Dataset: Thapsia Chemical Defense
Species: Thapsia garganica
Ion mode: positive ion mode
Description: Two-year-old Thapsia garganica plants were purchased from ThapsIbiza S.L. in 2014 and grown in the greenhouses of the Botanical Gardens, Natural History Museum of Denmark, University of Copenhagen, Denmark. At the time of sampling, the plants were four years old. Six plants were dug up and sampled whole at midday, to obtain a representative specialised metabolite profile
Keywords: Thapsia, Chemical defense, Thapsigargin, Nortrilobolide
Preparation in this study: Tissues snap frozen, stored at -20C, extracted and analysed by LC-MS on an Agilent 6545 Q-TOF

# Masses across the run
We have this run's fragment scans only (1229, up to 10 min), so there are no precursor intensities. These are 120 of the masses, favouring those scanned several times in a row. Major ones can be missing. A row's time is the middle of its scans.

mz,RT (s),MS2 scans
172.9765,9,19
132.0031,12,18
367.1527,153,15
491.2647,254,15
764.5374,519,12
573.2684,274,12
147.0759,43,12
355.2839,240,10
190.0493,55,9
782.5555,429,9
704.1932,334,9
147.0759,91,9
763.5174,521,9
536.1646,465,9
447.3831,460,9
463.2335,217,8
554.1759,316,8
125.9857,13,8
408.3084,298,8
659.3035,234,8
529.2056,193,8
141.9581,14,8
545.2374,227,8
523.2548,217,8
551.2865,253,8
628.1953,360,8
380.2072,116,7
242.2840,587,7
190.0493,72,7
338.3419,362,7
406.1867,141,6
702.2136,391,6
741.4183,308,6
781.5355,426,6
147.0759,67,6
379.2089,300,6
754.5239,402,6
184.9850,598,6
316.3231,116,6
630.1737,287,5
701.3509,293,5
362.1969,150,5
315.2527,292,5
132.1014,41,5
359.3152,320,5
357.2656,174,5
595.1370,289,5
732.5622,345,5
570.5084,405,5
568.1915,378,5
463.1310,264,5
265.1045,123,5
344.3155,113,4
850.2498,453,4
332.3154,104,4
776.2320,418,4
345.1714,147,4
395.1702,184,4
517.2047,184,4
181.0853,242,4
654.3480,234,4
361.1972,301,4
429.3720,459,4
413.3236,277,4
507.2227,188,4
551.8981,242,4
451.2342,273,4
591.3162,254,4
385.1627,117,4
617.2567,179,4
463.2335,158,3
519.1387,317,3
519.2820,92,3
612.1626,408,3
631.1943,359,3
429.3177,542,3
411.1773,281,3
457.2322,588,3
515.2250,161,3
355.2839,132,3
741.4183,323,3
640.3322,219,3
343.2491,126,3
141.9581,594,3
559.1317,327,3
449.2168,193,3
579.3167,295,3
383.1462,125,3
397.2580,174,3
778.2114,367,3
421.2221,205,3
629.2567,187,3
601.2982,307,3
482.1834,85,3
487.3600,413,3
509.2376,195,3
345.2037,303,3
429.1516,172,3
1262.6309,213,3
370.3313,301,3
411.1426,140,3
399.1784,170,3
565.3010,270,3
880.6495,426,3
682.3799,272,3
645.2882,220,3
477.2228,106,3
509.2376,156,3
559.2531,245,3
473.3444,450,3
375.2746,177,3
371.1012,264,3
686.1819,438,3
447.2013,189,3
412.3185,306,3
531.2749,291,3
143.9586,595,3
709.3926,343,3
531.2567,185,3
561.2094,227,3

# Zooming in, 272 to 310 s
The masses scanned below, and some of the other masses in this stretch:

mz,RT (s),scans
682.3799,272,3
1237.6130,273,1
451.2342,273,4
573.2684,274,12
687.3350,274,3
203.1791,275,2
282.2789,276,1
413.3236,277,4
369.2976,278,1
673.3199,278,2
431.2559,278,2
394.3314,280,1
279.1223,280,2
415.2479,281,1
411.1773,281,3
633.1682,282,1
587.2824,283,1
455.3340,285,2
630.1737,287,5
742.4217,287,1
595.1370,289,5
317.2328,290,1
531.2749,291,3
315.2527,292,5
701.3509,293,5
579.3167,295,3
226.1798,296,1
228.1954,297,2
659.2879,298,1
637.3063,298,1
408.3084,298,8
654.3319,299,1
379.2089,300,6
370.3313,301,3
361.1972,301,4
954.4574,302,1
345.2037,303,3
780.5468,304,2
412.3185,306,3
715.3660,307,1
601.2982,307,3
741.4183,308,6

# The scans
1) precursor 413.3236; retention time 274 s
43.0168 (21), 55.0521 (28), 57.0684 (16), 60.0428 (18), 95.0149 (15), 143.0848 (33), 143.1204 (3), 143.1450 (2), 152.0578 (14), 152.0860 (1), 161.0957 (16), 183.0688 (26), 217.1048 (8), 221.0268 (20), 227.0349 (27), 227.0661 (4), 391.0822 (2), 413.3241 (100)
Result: Ion formula probably C22H46NaO5+. This scan alone may not settle the call.

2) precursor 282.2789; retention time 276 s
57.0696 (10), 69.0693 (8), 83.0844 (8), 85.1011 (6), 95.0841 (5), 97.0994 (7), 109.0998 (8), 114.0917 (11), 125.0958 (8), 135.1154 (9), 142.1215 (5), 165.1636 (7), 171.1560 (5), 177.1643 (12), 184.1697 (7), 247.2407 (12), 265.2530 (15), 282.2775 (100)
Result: Neutral losses: NH3 to 265.2530, H2O + NH3 to 247.2407. Assigned ions: 265.2530 C18H33O+, 247.2407 C18H31+, 114.0917 C6H12NO+, 57.0696 C4H9+. Tentatively the lipid FA 18:1 amide (C18H35NO, [M+H]+). (p = 0.54)

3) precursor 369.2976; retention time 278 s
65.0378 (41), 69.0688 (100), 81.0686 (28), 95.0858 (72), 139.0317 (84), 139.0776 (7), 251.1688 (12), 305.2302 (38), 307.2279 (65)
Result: By mass alone: 95.0858 C7H11+, 69.0688 C5H9+. No formula scored well. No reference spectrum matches.

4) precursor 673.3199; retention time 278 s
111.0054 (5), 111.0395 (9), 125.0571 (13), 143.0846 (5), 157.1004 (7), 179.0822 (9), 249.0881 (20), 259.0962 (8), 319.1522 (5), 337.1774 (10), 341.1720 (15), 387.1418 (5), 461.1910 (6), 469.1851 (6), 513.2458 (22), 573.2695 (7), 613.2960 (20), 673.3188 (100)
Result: Neutral losses: C2H4O2 to 613.2960. Assigned product ions: 249.0881 C15H14NaO2+, 125.0571 C5H10NaO2+. Ion formula probably C34H50NaO12+. (p = 0.57)

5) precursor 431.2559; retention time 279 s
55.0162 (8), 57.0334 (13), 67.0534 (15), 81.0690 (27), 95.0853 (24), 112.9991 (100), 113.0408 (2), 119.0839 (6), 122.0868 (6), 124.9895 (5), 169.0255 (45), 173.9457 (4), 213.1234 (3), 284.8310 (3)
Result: By mass alone: 95.0853 C7H11+, 57.0334 C3H5O+. No formula scored well. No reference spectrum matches.

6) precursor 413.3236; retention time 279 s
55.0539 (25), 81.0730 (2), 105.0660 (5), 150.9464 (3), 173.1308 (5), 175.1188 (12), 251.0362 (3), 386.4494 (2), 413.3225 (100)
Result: C22H46NaO5+; most likely C22H46O5 as [M+Na]+. No structure assigned. This scan alone may not settle the call. (p = 0.75).
Ranked candidates for C22H46O5 [M+Na]+:
  2-[2-[2-(2-tetradecoxyethoxy)ethoxy]ethoxy]ethanol, CCCCCCCCCCCCCCOCCOCCOCCOCCO (0.35)
  none of these (0.65)

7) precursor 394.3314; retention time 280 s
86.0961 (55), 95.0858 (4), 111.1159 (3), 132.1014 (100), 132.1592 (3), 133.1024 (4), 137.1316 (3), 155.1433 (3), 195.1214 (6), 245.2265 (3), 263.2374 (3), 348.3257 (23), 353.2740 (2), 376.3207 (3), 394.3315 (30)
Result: Neutral losses: CH2O2 to 348.3257. Assigned product ions: 348.3257 C23H42NO+, 132.1014 C6H14NO2+, 86.0961 C5H12N+. Tentatively the lipid FA 18:2 amide of leucine (C24H43NO3, [M+H]+). (p = 0.64)

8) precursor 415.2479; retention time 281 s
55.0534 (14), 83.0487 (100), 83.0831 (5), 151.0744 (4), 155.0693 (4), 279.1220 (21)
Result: Peaks explained: 279.1220 C15H19O5+, 83.0487 C5H7O+. C25H35O5+; most likely C25H34O5 as [M+H]+. No structure assigned. (p = 0.75)

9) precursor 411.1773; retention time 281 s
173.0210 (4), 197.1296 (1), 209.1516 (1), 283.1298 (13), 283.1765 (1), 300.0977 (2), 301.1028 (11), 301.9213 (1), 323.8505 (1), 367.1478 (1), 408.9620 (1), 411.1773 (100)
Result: Fragment formulas: 301.1028 C15H18NaO5+, 283.1298 C16H20NaO3+, 173.0210 C8H6NaO3+. C22H28NaO6+; most likely C22H28O6 as [M+Na]+. No structure assigned. (p = 0.74)

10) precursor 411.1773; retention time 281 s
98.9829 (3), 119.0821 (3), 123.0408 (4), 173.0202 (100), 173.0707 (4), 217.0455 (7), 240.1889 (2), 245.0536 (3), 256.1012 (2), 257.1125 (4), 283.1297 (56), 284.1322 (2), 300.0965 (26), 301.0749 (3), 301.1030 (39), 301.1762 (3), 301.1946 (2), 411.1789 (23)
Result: Assigned ions: 301.1030 C15H18NaO5+, 283.1297 C16H20NaO3+, 217.0455 C10H10NaO4+, 173.0202 C8H6NaO3+. C22H28NaO6+; most likely C22H28O6 as [M+Na]+. No structure assigned. (p = 0.74)

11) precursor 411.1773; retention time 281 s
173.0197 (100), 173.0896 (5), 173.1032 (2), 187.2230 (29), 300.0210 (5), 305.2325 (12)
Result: Ion formula probably C22H28NaO6+. This scan alone may not settle the call. (p = 0.69)

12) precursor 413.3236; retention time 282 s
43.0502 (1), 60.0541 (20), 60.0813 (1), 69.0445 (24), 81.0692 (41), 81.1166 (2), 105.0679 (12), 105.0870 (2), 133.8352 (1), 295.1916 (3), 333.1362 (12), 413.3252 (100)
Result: Ion formula probably C22H46NaO5+. This scan alone may not settle the call.

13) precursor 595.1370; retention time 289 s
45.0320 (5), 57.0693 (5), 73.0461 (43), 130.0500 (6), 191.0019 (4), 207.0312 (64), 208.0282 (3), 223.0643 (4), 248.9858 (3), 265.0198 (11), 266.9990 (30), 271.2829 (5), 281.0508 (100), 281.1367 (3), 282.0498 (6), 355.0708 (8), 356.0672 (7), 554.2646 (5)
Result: Reads as siloxane background ion. (p = 0.95)

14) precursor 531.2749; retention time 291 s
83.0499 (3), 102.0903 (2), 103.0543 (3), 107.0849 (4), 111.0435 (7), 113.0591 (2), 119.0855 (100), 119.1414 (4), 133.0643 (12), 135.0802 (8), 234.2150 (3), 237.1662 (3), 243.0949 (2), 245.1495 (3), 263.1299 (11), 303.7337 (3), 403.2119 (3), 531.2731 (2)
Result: Ion formula probably C33H39O6+. This ion alone may not settle the call. (p = 0.81)

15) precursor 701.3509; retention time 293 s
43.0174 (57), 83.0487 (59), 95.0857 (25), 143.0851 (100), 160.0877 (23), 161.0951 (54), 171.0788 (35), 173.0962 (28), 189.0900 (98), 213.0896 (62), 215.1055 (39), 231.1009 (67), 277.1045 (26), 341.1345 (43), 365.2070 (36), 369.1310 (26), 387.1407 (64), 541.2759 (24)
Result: Ion formula probably C36H54NaO12+. This scan alone may not settle the call. (p = 0.82)

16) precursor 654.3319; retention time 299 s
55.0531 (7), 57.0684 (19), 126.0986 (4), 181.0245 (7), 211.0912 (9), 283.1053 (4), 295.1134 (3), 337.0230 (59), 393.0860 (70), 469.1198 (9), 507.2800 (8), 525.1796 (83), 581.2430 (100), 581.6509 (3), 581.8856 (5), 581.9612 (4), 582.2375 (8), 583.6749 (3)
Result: Assigned ions: 582.2375 C28H42NO8P2+, 581.2430 C29H43O8P2+, 525.1796 C25H35O8P2+, 393.0860 C15H23O8P2+, 181.0245 C5H10O5P+, 55.0531 C4H7+. [M+NH4]+ of C33H50O8P2; best candidate, uncertain: CC(C)(C)c1ccc(OP2(=O)OCC3(CO2)COP(=O)(Oc2ccc(C(C)(C)C)cc2C(C)(C)C)OC3)c(C(C)(C)C)c1. (p = 0.69).
Ranked candidates for C33H50O8P2 [M+NH4]+:
  CC(C)(C)c1ccc(OP2(=O)OCC3(CO2)COP(=O)(Oc2ccc(C(C)(C)C)cc2C(C)(C)C)OC3)c(C(C)(C)C)c1 (0.69)
  none of these (0.31)

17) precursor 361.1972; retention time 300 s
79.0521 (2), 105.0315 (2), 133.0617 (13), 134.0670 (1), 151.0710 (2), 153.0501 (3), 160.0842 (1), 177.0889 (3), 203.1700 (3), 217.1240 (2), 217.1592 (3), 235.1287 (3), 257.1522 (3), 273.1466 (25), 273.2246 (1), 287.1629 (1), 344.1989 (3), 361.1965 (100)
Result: Composition C19H30NaO5+; not identified further. This scan alone may not settle the call. (p = 0.92)

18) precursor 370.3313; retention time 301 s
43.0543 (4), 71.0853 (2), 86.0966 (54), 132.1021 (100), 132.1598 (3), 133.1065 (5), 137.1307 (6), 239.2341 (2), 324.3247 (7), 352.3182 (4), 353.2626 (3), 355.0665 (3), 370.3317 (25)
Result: Assigned product ions: 324.3247 C21H42NO+, 132.1021 C6H14NO2+, 86.0966 C5H12N+. Tentatively Leu-C16:0, CCCCCCCCCCCCCCCC(=O)NC(CC(C)C)C(=O)O or a related isomer (C22H43NO3, [M+H]+). (p = 0.50). Likely class: Carboxylic acids and derivatives.
Ranked candidates for C22H43NO3 [M+H]+:
  Leu-C16:0, CCCCCCCCCCCCCCCC(=O)NC(CC(C)C)C(=O)O (0.40)
  N-Palmitoyl isoleucine, CCCCCCCCCCCCCCCC(=O)NC(C(=O)O)C(C)CC (0.15)
  none of these (0.45)

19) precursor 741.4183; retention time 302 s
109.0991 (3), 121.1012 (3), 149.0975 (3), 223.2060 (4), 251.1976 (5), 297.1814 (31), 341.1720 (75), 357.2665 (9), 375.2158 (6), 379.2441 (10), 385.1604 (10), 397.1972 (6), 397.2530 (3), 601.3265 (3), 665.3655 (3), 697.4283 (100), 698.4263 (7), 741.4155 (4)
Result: Neutral losses: CO2 to 697.4283. Ion formula probably C40H62NaO11+. This scan alone may not settle the call. (p = 0.72)

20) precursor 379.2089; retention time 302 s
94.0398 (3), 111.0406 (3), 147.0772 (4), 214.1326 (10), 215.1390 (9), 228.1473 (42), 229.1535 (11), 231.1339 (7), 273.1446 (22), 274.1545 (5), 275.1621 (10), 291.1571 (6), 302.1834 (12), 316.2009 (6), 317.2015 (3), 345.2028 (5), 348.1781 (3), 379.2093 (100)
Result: C19H32NaO6+; most likely C19H32O6 as [M+Na]+. No structure assigned. (p = 0.74)

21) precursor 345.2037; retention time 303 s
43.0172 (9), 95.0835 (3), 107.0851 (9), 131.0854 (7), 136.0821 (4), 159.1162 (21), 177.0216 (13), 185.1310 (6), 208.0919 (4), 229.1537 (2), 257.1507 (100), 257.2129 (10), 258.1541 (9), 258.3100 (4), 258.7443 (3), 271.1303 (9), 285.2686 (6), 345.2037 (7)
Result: Fragments: 271.1303 C15H20NaO3+, 257.1507 C15H22NaO2+, 159.1162 C12H15+, 43.0172 C2H3O+. C19H30NaO4+; most likely C19H30O4 as [M+Na]+. No structure assigned. (p = 0.70)

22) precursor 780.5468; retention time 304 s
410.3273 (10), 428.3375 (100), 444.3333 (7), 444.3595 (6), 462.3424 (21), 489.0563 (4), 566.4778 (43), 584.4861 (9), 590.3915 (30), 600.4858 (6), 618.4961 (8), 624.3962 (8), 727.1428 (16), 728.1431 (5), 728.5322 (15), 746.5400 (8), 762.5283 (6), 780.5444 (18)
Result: Fragments: 566.4778 C34H64NO5+, 428.3375 C24H46NO5+. Tentatively the lipid Hex2Cer 28:0;O2 (C40H77NO13, [M+H]+). (p = 0.55)

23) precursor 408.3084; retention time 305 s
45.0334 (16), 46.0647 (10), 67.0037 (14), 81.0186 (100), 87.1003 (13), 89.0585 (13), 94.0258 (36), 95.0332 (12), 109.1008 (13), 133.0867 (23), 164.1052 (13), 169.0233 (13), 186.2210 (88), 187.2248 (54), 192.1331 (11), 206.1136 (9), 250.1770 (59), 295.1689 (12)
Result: By mass alone: 169.0233 C6H5N2O4+, 109.1008 C8H13+, 89.0585 C4H9O2+, 46.0647 C2H8N+, 45.0334 C2H5O+. No formula scored well. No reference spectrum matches.

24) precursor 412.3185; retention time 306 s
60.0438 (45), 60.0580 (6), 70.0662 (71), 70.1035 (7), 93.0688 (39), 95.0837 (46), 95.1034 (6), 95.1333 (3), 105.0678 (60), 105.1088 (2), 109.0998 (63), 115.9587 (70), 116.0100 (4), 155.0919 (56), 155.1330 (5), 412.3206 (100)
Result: Composition C25H43NNaO2+; not identified further. This ion alone may not settle the call. (p = 0.94)

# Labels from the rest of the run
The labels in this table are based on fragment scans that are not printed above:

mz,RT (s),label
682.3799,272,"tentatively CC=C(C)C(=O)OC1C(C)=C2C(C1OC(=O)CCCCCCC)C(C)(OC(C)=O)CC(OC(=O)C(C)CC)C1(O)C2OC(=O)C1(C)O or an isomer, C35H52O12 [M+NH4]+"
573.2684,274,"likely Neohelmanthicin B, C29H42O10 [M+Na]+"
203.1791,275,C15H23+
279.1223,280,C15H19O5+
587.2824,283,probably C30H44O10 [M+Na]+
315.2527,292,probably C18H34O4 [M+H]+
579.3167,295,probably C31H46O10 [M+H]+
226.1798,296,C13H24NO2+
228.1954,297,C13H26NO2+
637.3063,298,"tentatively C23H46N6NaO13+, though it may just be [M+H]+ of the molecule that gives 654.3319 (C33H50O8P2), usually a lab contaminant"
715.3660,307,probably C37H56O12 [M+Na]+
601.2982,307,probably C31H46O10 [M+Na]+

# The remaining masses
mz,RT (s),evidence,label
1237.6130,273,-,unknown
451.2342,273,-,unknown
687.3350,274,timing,probably [M+Na]+ of the molecule that gives 682.3799 (C35H52O12)
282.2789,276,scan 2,"tentatively FA 18:1 amide, C18H35NO [M+H]+, usually a lab contaminant"
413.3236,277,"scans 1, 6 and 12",probably C22H46O5 [M+Na]+
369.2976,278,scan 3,unknown
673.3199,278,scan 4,tentatively C34H50NaO12+
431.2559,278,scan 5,unknown
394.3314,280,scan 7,"tentatively FA 18:2 amide of leucine, C24H43NO3 [M+H]+"
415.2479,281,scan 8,probably C25H34O5 [M+H]+
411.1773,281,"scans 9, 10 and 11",probably C22H28O6 [M+Na]+
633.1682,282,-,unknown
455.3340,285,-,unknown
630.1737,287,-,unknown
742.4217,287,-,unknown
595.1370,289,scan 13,probably a siloxane background ion
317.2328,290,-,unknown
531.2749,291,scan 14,tentatively C33H39O6+
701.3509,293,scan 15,tentatively C36H54NaO12+
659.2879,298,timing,"probably [M+Na]+ of the molecule that gives 654.3319 (C33H50O8P2), usually a lab contaminant"
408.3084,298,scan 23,unknown
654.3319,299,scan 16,"tentatively CC(C)(C)c1ccc(OP2(=O)OCC3(CO2)COP(=O)(Oc2ccc(C(C)(C)C)cc2C(C)(C)C)OC3)c(C(C)(C)C)c1, C33H50O8P2 [M+NH4]+, usually a lab contaminant"
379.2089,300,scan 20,probably C19H32O6 [M+Na]+
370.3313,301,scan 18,"tentatively Leu-C16:0 or an isomer, C22H43NO3 [M+H]+"
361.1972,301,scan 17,probably C19H30NaO5+
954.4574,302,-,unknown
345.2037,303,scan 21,probably C19H30O4 [M+Na]+
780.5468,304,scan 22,"tentatively Hex2Cer 28:0;O2, C40H77NO13 [M+H]+"
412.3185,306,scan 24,probably C25H43NNaO2+
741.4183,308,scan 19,tentatively C40H62NaO11+

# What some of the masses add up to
- At 272 s, 2 masses probably come from one molecule, tentatively CC=C(C)C(=O)OC1C(C)=C2C(C1OC(=O)CCCCCCC)C(C)(OC(C)=O)CC(OC(=O)C(C)CC)C1(O)C2OC(=O)C1(C)O or an isomer (C35H52O12): 682.3799 [M+NH4]+ and 687.3350 [M+Na]+.
- At 299 s, 2 masses probably come from one molecule, tentatively CC(C)(C)c1ccc(OP2(=O)OCC3(CO2)COP(=O)(Oc2ccc(C(C)(C)C)cc2C(C)(C)C)OC3)c(C(C)(C)C)c1 (C33H50O8P2), usually a lab contaminant: 654.3319 [M+NH4]+ and 659.2879 [M+Na]+.